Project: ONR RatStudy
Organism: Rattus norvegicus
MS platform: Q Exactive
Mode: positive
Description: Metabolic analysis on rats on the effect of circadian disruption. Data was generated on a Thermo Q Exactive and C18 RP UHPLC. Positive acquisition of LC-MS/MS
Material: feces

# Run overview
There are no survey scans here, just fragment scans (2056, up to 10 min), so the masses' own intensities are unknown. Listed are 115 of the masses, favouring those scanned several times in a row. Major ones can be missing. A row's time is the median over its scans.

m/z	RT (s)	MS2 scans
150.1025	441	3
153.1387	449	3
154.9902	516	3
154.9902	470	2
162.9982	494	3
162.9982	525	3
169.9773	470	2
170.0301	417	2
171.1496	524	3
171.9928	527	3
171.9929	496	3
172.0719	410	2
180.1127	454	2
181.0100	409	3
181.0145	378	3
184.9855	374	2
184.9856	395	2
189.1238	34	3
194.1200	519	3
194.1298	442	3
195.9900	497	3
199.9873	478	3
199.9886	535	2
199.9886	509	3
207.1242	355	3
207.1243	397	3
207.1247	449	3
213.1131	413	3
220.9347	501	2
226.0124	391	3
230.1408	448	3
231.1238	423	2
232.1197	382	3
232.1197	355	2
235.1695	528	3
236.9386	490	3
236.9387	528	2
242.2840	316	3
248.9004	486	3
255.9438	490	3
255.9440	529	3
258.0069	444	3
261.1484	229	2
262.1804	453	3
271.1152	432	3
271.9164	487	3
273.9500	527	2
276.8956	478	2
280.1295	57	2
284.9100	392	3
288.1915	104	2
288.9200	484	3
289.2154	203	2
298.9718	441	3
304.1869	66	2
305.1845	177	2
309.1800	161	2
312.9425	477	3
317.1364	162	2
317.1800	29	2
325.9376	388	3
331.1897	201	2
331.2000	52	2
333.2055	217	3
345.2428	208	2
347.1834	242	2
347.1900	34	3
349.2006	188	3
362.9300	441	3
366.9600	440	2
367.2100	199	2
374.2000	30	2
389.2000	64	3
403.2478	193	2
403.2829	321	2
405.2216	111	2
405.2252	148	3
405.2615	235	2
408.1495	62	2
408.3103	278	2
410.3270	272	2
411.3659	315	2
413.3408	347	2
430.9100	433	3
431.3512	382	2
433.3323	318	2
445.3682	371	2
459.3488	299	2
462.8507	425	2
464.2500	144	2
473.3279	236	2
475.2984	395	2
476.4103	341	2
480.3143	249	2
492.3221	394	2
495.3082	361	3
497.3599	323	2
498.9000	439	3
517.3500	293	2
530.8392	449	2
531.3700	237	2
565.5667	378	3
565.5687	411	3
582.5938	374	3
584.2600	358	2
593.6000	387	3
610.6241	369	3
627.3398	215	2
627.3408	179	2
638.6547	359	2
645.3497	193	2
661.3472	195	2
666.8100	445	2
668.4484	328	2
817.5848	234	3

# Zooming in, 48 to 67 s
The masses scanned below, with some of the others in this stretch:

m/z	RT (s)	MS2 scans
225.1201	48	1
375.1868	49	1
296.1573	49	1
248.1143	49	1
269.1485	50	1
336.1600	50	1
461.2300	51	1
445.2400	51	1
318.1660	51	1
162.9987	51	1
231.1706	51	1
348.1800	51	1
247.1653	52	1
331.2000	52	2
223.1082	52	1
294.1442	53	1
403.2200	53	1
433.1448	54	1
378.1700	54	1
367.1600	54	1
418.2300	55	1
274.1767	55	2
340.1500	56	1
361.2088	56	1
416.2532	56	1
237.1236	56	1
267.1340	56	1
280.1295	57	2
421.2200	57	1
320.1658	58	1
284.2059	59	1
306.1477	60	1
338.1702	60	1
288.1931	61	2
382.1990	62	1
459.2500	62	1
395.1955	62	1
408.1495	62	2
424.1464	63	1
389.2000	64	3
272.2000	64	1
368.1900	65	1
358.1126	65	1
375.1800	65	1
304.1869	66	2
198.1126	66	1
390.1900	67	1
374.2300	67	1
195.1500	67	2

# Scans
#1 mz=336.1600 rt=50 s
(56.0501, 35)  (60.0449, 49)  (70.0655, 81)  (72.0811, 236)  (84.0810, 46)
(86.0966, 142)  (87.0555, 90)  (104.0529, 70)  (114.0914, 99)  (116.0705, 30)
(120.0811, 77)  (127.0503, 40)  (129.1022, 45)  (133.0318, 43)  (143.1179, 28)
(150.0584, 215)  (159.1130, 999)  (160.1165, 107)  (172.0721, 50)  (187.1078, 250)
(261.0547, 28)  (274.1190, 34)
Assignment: [M+H]+ of C13H25N3O5S; a weak lead is Ser-Val-Met, CSCCC(NC(=O)C(NC(=O)C(N)CO)C(C)C)C(=O)O or something close to it. Estimated probability 0.63.
Peaks: 187.1078 C8H15N2O3+; 172.0721 C6H10N3O3+; 159.1130 C7H15N2O2+; 150.0584 C5H12NO2S+; 133.0318 C5H9O2S+; 129.1022 C6H13N2O+; 127.0503 C5H7N2O2+; 120.0811 C8H10N+; 114.0914 C6H12NO+; 104.0529 C4H10NS+; 87.0555 C3H7N2O+; 86.0966 C5H12N+; 84.0810 C5H10N+; 72.0811 C4H10N+; 70.0655 C4H8N+; 60.0449 C2H6NO+

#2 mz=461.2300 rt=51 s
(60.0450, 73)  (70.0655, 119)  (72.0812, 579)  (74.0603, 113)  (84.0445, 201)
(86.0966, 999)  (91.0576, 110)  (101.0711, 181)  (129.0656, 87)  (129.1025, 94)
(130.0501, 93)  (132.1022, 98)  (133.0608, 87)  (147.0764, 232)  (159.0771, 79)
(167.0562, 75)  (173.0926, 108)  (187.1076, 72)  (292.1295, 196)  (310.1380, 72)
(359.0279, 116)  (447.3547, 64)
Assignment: Low-mass fragments fit 147.0764 C5H11N2O3+, 132.1022 C6H14NO2+, 130.0501 C5H8NO3+, 129.1025 C6H13N2O+, 129.0656 C5H9N2O2+, 101.0711 C4H9N2O+, 86.0966 C5H12N+, 84.0445 C4H6NO+, 74.0603 C3H8NO+, 72.0812 C4H10N+, 70.0655 C4H8N+, 60.0450 C2H6NO+.

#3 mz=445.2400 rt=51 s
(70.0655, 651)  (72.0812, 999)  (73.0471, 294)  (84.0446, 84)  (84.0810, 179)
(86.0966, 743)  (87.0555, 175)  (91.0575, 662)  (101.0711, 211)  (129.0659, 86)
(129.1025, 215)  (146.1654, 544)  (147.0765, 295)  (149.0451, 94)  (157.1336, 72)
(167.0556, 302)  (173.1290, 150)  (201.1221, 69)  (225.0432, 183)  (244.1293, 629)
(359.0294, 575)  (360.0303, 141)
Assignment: Low-mass fragments fit 147.0765 C5H11N2O3+, 146.1654 C7H20N3+, 129.0659 C5H9N2O2+, 101.0711 C4H9N2O+, 87.0555 C3H7N2O+, 86.0966 C5H12N+, 84.0810 C5H10N+, 84.0446 C4H6NO+, 72.0812 C4H10N+, 70.0655 C4H8N+.

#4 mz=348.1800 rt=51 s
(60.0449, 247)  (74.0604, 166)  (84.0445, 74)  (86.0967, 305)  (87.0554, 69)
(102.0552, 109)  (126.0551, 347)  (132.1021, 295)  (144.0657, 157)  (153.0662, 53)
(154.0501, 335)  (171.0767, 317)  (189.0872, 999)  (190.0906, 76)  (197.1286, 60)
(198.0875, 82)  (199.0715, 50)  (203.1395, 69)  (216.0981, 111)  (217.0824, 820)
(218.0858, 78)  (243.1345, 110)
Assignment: Low-mass fragments fit 144.0657 C6H10NO3+, 102.0552 C4H8NO2+, 87.0554 C3H7N2O+, 86.0967 C5H12N+, 84.0445 C4H6NO+, 74.0604 C3H8NO+, 60.0449 C2H6NO+.

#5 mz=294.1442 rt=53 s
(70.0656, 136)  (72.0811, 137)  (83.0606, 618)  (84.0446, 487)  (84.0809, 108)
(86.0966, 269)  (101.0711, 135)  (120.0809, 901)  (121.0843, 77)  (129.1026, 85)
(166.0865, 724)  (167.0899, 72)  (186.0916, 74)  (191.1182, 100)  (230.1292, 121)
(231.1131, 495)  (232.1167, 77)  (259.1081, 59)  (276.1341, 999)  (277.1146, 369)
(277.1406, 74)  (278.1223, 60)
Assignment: [M+H]+ of C14H19N3O4; a weak lead is Gln-Phe, NC(=O)CCC(N)C(=O)NC(Cc1ccccc1)C(=O)O or something close to it. Estimated probability 0.68.
Peaks: 276.1341 C14H18N3O3+ (loss of H2O); 259.1081 C14H15N2O3+ (loss of H2O + NH3); 231.1131 C13H15N2O2+ (loss of CH5NO2); 230.1292 C13H16N3O+ (loss of CH2O2 + H2O); 191.1182 C11H15N2O+; 186.0916 C12H12NO+; 166.0865 C9H12NO2+; 129.1026 C6H13N2O+; 120.0809 C8H10N+; 101.0711 C4H9N2O+; 86.0966 C5H12N+; 84.0809 C5H10N+; 84.0446 C4H6NO+; 83.0606 C4H7N2+; 72.0811 C4H10N+; 70.0656 C4H8N+

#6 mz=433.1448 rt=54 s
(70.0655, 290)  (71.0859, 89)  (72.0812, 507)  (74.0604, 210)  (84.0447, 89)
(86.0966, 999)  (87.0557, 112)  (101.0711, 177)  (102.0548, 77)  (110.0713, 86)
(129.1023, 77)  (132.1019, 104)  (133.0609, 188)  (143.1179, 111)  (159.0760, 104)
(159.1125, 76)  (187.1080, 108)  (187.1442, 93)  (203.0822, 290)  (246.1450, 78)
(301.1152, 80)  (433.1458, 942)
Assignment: Formula candidates: C17H25N2O11+, score 0.46. Low-mass fragments fit 159.0760 C6H11N2O3+, 102.0548 C4H8NO2+, 101.0711 C4H9N2O+, 87.0557 C3H7N2O+, 86.0966 C5H12N+, 84.0447 C4H6NO+, 74.0604 C3H8NO+, 72.0812 C4H10N+, 71.0859 C5H11+, 70.0655 C4H8N+.

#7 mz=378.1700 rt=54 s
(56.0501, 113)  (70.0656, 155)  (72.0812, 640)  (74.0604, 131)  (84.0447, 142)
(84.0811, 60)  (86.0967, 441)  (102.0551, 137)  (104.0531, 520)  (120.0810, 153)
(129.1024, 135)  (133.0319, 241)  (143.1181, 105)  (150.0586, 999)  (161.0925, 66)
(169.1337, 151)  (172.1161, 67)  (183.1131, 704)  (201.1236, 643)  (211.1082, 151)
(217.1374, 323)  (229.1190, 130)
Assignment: [M+H]+ of C15H27N3O6S; a weak lead is Glu-Val-Met, CSCCC(NC(=O)C(NC(=O)C(N)CCC(=O)O)C(C)C)C(=O)O or something close to it. Estimated probability 0.54.
Peaks: 229.1190 C10H17N2O4+; 217.1374 C10H21N2OS+; 211.1082 C10H15N2O3+; 201.1236 C9H17N2O3+; 183.1131 C9H15N2O2+; 172.1161 C9H18NS+; 169.1337 C9H17N2O+; 161.0925 C6H13N2O3+; 150.0586 C5H12NO2S+; 143.1181 C7H15N2O+; 133.0319 C5H9O2S+; 129.1024 C6H13N2O+; 120.0810 C8H10N+; 104.0531 C4H10NS+; 102.0551 C4H8NO2+; 86.0967 C5H12N+; 84.0811 C5H10N+; 84.0447 C4H6NO+; 74.0604 C3H8NO+; 72.0812 C4H10N+; 70.0656 C4H8N+; 56.0501 C3H6N+

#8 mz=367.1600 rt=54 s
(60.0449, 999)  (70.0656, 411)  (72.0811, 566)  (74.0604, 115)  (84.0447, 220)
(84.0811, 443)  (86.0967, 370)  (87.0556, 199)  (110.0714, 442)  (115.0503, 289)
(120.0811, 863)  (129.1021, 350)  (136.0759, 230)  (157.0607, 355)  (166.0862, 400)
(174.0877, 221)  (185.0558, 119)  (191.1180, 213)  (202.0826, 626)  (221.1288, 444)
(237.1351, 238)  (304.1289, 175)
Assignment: [M+H]+ of C16H22N4O6; a weak lead is Ser-Asn-Phe, NC(=O)CC(NC(=O)C(N)CO)C(=O)NC(Cc1ccccc1)C(=O)O or something close to it. Estimated probability 0.53.
Peaks: 304.1289 C15H18N3O4+ (loss of CH5NO2); 237.1351 C11H17N4O2+; 221.1288 C12H17N2O2+; 202.0826 C7H12N3O4+; 191.1180 C11H15N2O+; 185.0558 C7H9N2O4+; 174.0877 C6H12N3O3+; 166.0862 C9H12NO2+; 157.0607 C6H9N2O3+; 136.0759 C8H10NO+; 129.1021 C6H13N2O+; 120.0811 C8H10N+; 115.0503 C4H7N2O2+; 110.0714 C5H8N3+; 87.0556 C3H7N2O+; 86.0967 C5H12N+; 84.0811 C5H10N+; 84.0447 C4H6NO+; 74.0604 C3H8NO+; 72.0811 C4H10N+; 70.0656 C4H8N+; 60.0449 C2H6NO+

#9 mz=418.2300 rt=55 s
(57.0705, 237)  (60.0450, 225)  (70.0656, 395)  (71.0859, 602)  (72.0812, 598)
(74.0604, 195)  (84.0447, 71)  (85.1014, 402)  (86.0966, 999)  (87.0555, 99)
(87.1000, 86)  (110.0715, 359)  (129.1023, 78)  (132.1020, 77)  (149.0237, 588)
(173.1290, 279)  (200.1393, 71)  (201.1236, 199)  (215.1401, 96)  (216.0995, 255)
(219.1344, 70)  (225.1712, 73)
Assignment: Low-mass fragments fit 87.0555 C3H7N2O+, 86.0966 C5H12N+, 85.1014 C6H13+, 84.0447 C4H6NO+, 74.0604 C3H8NO+, 72.0812 C4H10N+, 71.0859 C5H11+, 70.0656 C4H8N+, 60.0450 C2H6NO+, 57.0705 C4H9+.

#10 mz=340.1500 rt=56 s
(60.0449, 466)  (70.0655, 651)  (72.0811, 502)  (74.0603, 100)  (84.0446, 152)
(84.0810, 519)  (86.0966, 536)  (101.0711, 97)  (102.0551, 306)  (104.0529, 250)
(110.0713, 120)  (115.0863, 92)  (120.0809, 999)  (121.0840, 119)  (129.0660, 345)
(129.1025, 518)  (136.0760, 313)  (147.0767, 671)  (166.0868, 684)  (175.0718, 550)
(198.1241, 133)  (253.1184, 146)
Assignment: [M+H]+ of C15H21N3O6; a weak lead is Ser-Ser-Phe, NC(CO)C(=O)NC(CO)C(=O)NC(Cc1ccccc1)C(=O)O or something close to it. Estimated probability 0.60.
Peaks: 253.1184 C12H17N2O4+ (loss of C3H5NO2); 198.1241 C9H16N3O2+; 175.0718 C6H11N2O4+; 166.0868 C9H12NO2+; 147.0767 C5H11N2O3+; 136.0760 C8H10NO+; 129.1025 C6H13N2O+; 129.0660 C5H9N2O2+; 120.0809 C8H10N+; 115.0863 C5H11N2O+; 110.0713 C5H8N3+; 102.0551 C4H8NO2+; 101.0711 C4H9N2O+; 86.0966 C5H12N+; 84.0810 C5H10N+; 84.0446 C4H6NO+; 74.0603 C3H8NO+; 72.0811 C4H10N+; 70.0655 C4H8N+; 60.0449 C2H6NO+

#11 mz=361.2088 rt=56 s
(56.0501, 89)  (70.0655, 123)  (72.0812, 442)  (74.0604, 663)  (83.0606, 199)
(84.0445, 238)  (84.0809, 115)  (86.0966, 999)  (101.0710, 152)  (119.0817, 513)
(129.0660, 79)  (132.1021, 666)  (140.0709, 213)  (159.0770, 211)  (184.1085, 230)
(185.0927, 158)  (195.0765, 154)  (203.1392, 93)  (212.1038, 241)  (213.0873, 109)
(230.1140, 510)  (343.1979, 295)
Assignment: [M+H]+ of C15H28N4O6; a weak lead is Gln-Thr-Leu, CC(C)CC(NC(=O)C(NC(=O)C(N)CCC(N)=O)C(C)O)C(=O)O or something close to it. Estimated probability 0.51.
Possible structures for C15H28N4O6 [M+H]+ (probability): Gln-Thr-Leu, CC(C)CC(NC(=O)C(NC(=O)C(N)CCC(N)=O)C(C)O)C(=O)O: 30%; Gln-Thr-Ile, CCC(C)C(NC(=O)C(NC(=O)C(N)CCC(N)=O)C(C)O)C(=O)O: 11%; none of these: 59%
Peaks: 343.1979 C15H27N4O5+ (loss of H2O); 230.1140 C9H16N3O4+; 213.0873 C9H13N2O4+; 212.1038 C9H14N3O3+; 203.1392 C9H19N2O3+; 195.0765 C9H11N2O3+; 185.0927 C8H13N2O3+; 184.1085 C8H14N3O2+; 159.0770 C6H11N2O3+; 140.0709 C7H10NO2+; 132.1021 C6H14NO2+; 129.0660 C5H9N2O2+; 119.0817 C4H11N2O2+; 101.0710 C4H9N2O+; 86.0966 C5H12N+; 84.0809 C5H10N+; 84.0445 C4H6NO+; 83.0606 C4H7N2+; 74.0604 C3H8NO+; 72.0812 C4H10N+; 70.0655 C4H8N+; 56.0501 C3H6N+

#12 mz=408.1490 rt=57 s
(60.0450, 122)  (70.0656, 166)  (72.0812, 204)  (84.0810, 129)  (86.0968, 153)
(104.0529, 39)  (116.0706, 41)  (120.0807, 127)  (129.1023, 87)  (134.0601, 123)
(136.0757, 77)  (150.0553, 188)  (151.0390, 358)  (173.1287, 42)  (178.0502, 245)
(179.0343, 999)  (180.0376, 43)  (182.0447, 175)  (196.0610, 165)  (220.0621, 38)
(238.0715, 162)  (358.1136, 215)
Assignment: Ion C16H26NO11+, likely [M+H]+ of C16H25NO11; structure open. Estimated probability 0.88.
Possible structures for C16H25NO11 [M+H]+ (probability): COC1(C(=O)O)CC(O)C(NC(C)=O)C(C(OC(C)=O)C(O)COC(C)=O)O1 (in silico): 8%; COC1(C(=O)O)CC(OC(C)=O)C(NC(C)=O)C(C(O)C(O)COC(C)=O)O1: 4%; none of these: 88%
Peaks: 358.1136 C15H20NO9+; 196.0610 C9H10NO4+; 182.0447 C8H8NO4+; 179.0343 C9H7O4+; 178.0502 C9H8NO3+; 151.0390 C8H7O3+; 150.0553 C8H8NO2+; 136.0757 C8H10NO+; 134.0601 C8H8NO+; 120.0807 C8H10N+; 116.0706 C5H10NO2+; 86.0968 C5H12N+; 84.0810 C5H10N+; 72.0812 C4H10N+; 70.0656 C4H8N+; 60.0450 C2H6NO+

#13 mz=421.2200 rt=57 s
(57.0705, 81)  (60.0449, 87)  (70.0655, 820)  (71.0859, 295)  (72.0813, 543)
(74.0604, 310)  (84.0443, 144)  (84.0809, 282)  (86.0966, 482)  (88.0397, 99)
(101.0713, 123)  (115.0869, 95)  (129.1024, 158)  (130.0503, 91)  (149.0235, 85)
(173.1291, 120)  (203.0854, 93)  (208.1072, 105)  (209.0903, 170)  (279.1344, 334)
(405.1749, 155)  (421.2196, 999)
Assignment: Low-mass fragments fit 130.0503 C5H8NO3+, 115.0869 C5H11N2O+, 101.0713 C4H9N2O+, 88.0397 C3H6NO2+, 86.0966 C5H12N+, 84.0809 C5H10N+, 84.0443 C4H6NO+, 74.0604 C3H8NO+, 72.0813 C4H10N+, 71.0859 C5H11+, 70.0655 C4H8N+, 60.0449 C2H6NO+, 57.0705 C4H9+.

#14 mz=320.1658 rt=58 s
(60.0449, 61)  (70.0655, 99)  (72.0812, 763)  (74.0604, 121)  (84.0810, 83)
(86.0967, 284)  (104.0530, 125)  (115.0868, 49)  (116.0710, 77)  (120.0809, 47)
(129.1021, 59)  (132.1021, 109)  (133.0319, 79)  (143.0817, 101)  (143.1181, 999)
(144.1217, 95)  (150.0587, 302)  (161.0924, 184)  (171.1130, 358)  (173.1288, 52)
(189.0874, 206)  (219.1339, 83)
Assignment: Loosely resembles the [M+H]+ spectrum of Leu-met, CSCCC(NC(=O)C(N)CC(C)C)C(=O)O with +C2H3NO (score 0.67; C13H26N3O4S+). Low-mass fragments fit 143.0817 C6H11N2O2+, 116.0710 C5H10NO2+, 86.0967 C5H12N+, 84.0810 C5H10N+, 74.0604 C3H8NO+, 72.0812 C4H10N+, 70.0655 C4H8N+, 60.0449 C2H6NO+.

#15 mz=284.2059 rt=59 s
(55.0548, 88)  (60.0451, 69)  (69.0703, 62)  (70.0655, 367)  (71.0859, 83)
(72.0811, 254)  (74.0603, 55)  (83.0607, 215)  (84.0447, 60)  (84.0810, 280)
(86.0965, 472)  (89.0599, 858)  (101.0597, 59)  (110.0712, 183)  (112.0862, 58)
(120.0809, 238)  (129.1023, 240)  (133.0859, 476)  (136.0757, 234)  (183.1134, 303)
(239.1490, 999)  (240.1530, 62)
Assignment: Best ion formula, uncertain: C12H30NO6+. Estimated probability 0.81.
Peaks: 239.1490 C10H23O6+ (loss of C2H7N); 133.0859 C6H13O3+; 101.0597 C5H9O2+; 89.0599 C4H9O2+; 71.0859 C5H11+; 69.0703 C5H9+; 55.0548 C4H7+

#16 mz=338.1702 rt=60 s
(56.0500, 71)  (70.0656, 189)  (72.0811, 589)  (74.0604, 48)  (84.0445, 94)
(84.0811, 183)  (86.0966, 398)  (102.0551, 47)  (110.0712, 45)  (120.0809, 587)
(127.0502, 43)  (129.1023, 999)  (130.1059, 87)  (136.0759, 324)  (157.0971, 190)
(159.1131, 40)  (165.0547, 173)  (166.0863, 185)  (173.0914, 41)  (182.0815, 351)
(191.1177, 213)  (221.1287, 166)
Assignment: [M+H]+ of C16H23N3O5; a weak lead is Thr-Ala-Phe, CC(NC(=O)C(N)C(C)O)C(=O)NC(Cc1ccccc1)C(=O)O or something close to it. Estimated probability 0.51.
Peaks: 221.1287 C12H17N2O2+; 191.1177 C11H15N2O+; 182.0815 C9H12NO3+; 173.0914 C7H13N2O3+; 166.0863 C9H12NO2+; 165.0547 C9H9O3+; 157.0971 C7H13N2O2+; 136.0759 C8H10NO+; 129.1023 C6H13N2O+; 127.0502 C5H7N2O2+; 120.0809 C8H10N+; 110.0712 C5H8N3+; 102.0551 C4H8NO2+; 86.0966 C5H12N+; 84.0811 C5H10N+; 84.0445 C4H6NO+; 74.0604 C3H8NO+; 72.0811 C4H10N+; 70.0656 C4H8N+; 56.0500 C3H6N+

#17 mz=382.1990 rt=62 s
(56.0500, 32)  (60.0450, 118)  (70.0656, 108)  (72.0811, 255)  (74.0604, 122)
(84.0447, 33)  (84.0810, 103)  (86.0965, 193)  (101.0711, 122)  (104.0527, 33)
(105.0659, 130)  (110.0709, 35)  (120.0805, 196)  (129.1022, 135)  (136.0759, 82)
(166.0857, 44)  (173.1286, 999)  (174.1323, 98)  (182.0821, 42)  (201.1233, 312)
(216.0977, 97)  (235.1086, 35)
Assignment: [M+H]+ of C18H27N3O6; a weak lead is Thr-Val-Tyr, CC(C)C(NC(=O)C(N)C(C)O)C(=O)NC(Cc1ccc(O)cc1)C(=O)O or something close to it. Estimated probability 0.52.
Possible structures for C18H27N3O6 [M+H]+ (probability): Thr-Val-Tyr, CC(C)C(NC(=O)C(N)C(C)O)C(=O)NC(Cc1ccc(O)cc1)C(=O)O: 20%; Val-Thr-Tyr, CC(C)C(N)C(=O)NC(C(=O)NC(Cc1ccc(O)cc1)C(=O)O)C(C)O: 5%; Ser-Ile-Tyr, CCC(C)C(NC(=O)C(N)CO)C(=O)NC(Cc1ccc(O)cc1)C(=O)O: 5%; none of these: 70%
Peaks: 216.0977 C8H14N3O4+; 201.1233 C9H17N2O3+; 182.0821 C9H12NO3+; 173.1286 C8H17N2O2+; 166.0857 C9H12NO2+; 136.0759 C8H10NO+; 129.1022 C6H13N2O+; 120.0805 C8H10N+; 105.0659 C3H9N2O2+; 101.0711 C4H9N2O+; 86.0965 C5H12N+; 84.0810 C5H10N+; 74.0604 C3H8NO+; 72.0811 C4H10N+; 70.0656 C4H8N+; 60.0450 C2H6NO+

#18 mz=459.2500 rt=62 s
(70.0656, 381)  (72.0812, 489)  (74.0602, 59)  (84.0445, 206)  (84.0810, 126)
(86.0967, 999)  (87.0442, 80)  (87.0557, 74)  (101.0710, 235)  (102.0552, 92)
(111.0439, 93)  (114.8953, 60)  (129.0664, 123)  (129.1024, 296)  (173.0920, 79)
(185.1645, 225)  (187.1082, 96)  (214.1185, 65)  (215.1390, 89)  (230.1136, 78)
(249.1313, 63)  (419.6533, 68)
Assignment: Formula candidates: C25H35N2O6+, score 0.20. Low-mass fragments fit 173.0920 C7H13N2O3+, 102.0552 C4H8NO2+, 101.0710 C4H9N2O+, 87.0557 C3H7N2O+, 87.0442 C4H7O2+, 86.0967 C5H12N+, 84.0810 C5H10N+, 84.0445 C4H6NO+, 74.0602 C3H8NO+, 72.0812 C4H10N+, 70.0656 C4H8N+.

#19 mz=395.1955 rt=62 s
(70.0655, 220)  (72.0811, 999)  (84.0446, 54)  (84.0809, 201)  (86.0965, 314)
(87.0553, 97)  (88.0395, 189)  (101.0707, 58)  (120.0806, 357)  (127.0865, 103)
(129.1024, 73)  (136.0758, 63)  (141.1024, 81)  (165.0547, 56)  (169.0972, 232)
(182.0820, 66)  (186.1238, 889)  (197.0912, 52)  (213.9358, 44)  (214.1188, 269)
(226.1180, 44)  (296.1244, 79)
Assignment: [M+H]+ of C18H26N4O6; a weak lead is Asn-Val-Tyr, CC(C)C(NC(=O)C(N)CC(N)=O)C(=O)NC(Cc1ccc(O)cc1)C(=O)O or something close to it. Estimated probability 0.53.
Peaks: 296.1244 C13H18N3O5+ (loss of C5H9NO); 226.1180 C10H16N3O3+; 214.1188 C9H16N3O3+; 197.0912 C9H13N2O3+; 186.1238 C8H16N3O2+; 182.0820 C9H12NO3+; 169.0972 C8H13N2O2+; 165.0547 C9H9O3+; 141.1024 C7H13N2O+; 136.0758 C8H10NO+; 129.1024 C6H13N2O+; 127.0865 C6H11N2O+; 120.0806 C8H10N+; 101.0707 C4H9N2O+; 88.0395 C3H6NO2+; 87.0553 C3H7N2O+; 86.0965 C5H12N+; 84.0809 C5H10N+; 84.0446 C4H6NO+; 72.0811 C4H10N+; 70.0655 C4H8N+

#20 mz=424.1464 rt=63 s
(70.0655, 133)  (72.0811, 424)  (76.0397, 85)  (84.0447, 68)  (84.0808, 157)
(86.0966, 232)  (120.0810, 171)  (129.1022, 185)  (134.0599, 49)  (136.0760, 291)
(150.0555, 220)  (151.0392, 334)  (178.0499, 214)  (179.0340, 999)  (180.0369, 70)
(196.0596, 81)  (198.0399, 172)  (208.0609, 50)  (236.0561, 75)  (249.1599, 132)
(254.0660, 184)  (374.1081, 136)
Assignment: Best ion formula, uncertain: C16H26NO12+. Estimated probability 0.66.
Peaks: 374.1081 C15H20NO10+; 208.0609 C10H10NO4+; 198.0399 C8H8NO5+; 196.0596 C9H10NO4+; 179.0340 C9H7O4+; 178.0499 C9H8NO3+; 151.0392 C8H7O3+; 150.0555 C8H8NO2+; 136.0760 C8H10NO+; 134.0599 C8H8NO+; 120.0810 C8H10N+; 86.0966 C5H12N+; 84.0808 C5H10N+; 84.0447 C4H6NO+; 76.0397 C2H6NO2+; 72.0811 C4H10N+; 70.0655 C4H8N+

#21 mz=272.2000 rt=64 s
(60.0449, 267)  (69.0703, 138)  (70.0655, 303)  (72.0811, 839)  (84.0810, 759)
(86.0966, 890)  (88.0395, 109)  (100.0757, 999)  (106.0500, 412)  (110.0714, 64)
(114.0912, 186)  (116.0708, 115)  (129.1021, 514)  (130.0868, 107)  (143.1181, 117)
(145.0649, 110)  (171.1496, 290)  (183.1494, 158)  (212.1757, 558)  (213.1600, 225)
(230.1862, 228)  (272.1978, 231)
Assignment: Formula candidates: C18H26NO+, score 0.21. Low-mass fragments fit 86.0966 C5H12N+, 84.0810 C5H10N+, 72.0811 C4H10N+, 70.0655 C4H8N+, 69.0703 C5H9+, 60.0449 C2H6NO+.

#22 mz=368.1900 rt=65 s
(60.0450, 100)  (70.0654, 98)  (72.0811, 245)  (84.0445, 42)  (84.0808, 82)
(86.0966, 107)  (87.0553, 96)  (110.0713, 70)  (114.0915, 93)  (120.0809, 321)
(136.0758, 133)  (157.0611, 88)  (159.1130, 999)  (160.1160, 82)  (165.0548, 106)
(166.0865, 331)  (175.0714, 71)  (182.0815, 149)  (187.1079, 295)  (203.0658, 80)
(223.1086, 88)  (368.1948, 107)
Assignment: Low-mass fragments fit 120.0809 C8H10N+, 87.0553 C3H7N2O+, 86.0966 C5H12N+, 84.0808 C5H10N+, 72.0811 C4H10N+, 70.0654 C4H8N+, 60.0450 C2H6NO+.

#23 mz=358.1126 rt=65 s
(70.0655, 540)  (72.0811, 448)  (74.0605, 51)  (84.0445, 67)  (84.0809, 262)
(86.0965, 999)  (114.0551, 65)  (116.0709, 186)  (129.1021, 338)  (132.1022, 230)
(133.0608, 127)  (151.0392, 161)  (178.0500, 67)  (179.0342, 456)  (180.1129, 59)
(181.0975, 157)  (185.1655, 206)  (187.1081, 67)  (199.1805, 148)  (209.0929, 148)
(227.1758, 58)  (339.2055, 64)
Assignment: Best ion formula, uncertain: C15H20NO9+. A better scan would help confirm this. Estimated probability 0.75.
Peaks: 179.0342 C9H7O4+; 178.0500 C9H8NO3+; 151.0392 C8H7O3+; 132.1022 C6H14NO2+; 116.0709 C5H10NO2+; 114.0551 C5H8NO2+; 86.0965 C5H12N+; 84.0809 C5H10N+; 84.0445 C4H6NO+; 74.0605 C3H8NO+; 72.0811 C4H10N+; 70.0655 C4H8N+

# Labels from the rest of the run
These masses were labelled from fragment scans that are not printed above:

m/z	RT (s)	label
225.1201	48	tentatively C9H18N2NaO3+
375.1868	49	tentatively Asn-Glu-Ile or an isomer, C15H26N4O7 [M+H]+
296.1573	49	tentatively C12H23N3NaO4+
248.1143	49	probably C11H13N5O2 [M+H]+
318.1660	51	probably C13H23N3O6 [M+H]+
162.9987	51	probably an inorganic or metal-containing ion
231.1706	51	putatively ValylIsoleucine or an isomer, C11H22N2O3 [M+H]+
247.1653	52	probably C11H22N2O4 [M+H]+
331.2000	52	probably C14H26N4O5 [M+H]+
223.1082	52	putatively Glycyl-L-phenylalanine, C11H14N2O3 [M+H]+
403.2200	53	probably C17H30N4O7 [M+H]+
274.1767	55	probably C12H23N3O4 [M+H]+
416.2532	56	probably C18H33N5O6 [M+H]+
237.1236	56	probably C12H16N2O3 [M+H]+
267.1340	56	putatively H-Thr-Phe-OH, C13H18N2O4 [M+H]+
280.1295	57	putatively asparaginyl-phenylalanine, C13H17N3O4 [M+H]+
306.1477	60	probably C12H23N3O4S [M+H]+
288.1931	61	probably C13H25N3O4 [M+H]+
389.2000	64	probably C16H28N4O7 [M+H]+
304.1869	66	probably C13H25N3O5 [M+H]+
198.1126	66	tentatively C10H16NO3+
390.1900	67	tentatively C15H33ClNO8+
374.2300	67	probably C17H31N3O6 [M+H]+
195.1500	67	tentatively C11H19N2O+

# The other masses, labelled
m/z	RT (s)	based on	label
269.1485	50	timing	probably [M+Na]+ of the molecule that gives 247.1653 (C11H22N2O4)
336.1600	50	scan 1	tentatively Ser-Val-Met or an isomer, C13H25N3O5S [M+H]+
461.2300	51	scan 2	unlabelled
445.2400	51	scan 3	unlabelled
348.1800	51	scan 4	unlabelled
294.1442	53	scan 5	tentatively Gln-Phe or an isomer, C14H19N3O4 [M+H]+
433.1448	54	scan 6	unlabelled
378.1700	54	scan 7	tentatively Glu-Val-Met or an isomer, C15H27N3O6S [M+H]+
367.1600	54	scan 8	tentatively Ser-Asn-Phe or an isomer, C16H22N4O6 [M+H]+
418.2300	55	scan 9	unlabelled
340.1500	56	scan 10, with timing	tentatively Ser-Ser-Phe or an isomer, C15H21N3O6 [M+H]+, though it may just be [M+Na]+ of the molecule that gives 318.1660 (C13H23N3O6)
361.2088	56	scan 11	tentatively Gln-Thr-Leu or an isomer, C15H28N4O6 [M+H]+
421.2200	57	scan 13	unlabelled
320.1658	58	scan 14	unlabelled
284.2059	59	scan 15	tentatively C12H30NO6+
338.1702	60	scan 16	tentatively Thr-Ala-Phe or an isomer, C16H23N3O5 [M+H]+
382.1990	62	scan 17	tentatively Thr-Val-Tyr or an isomer, C18H27N3O6 [M+H]+
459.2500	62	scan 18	unlabelled
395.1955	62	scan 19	tentatively Asn-Val-Tyr or an isomer, C18H26N4O6 [M+H]+
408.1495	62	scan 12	probably C16H25NO11 [M+H]+
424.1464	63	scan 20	tentatively C16H26NO12+
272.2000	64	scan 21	unlabelled
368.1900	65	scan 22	unlabelled
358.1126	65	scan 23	tentatively C15H20NO9+
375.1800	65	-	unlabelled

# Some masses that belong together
- At 52 s, 2 masses probably come from one molecule, C11H22N2O4: 247.1653 [M+H]+ and 269.1485 [M+Na]+.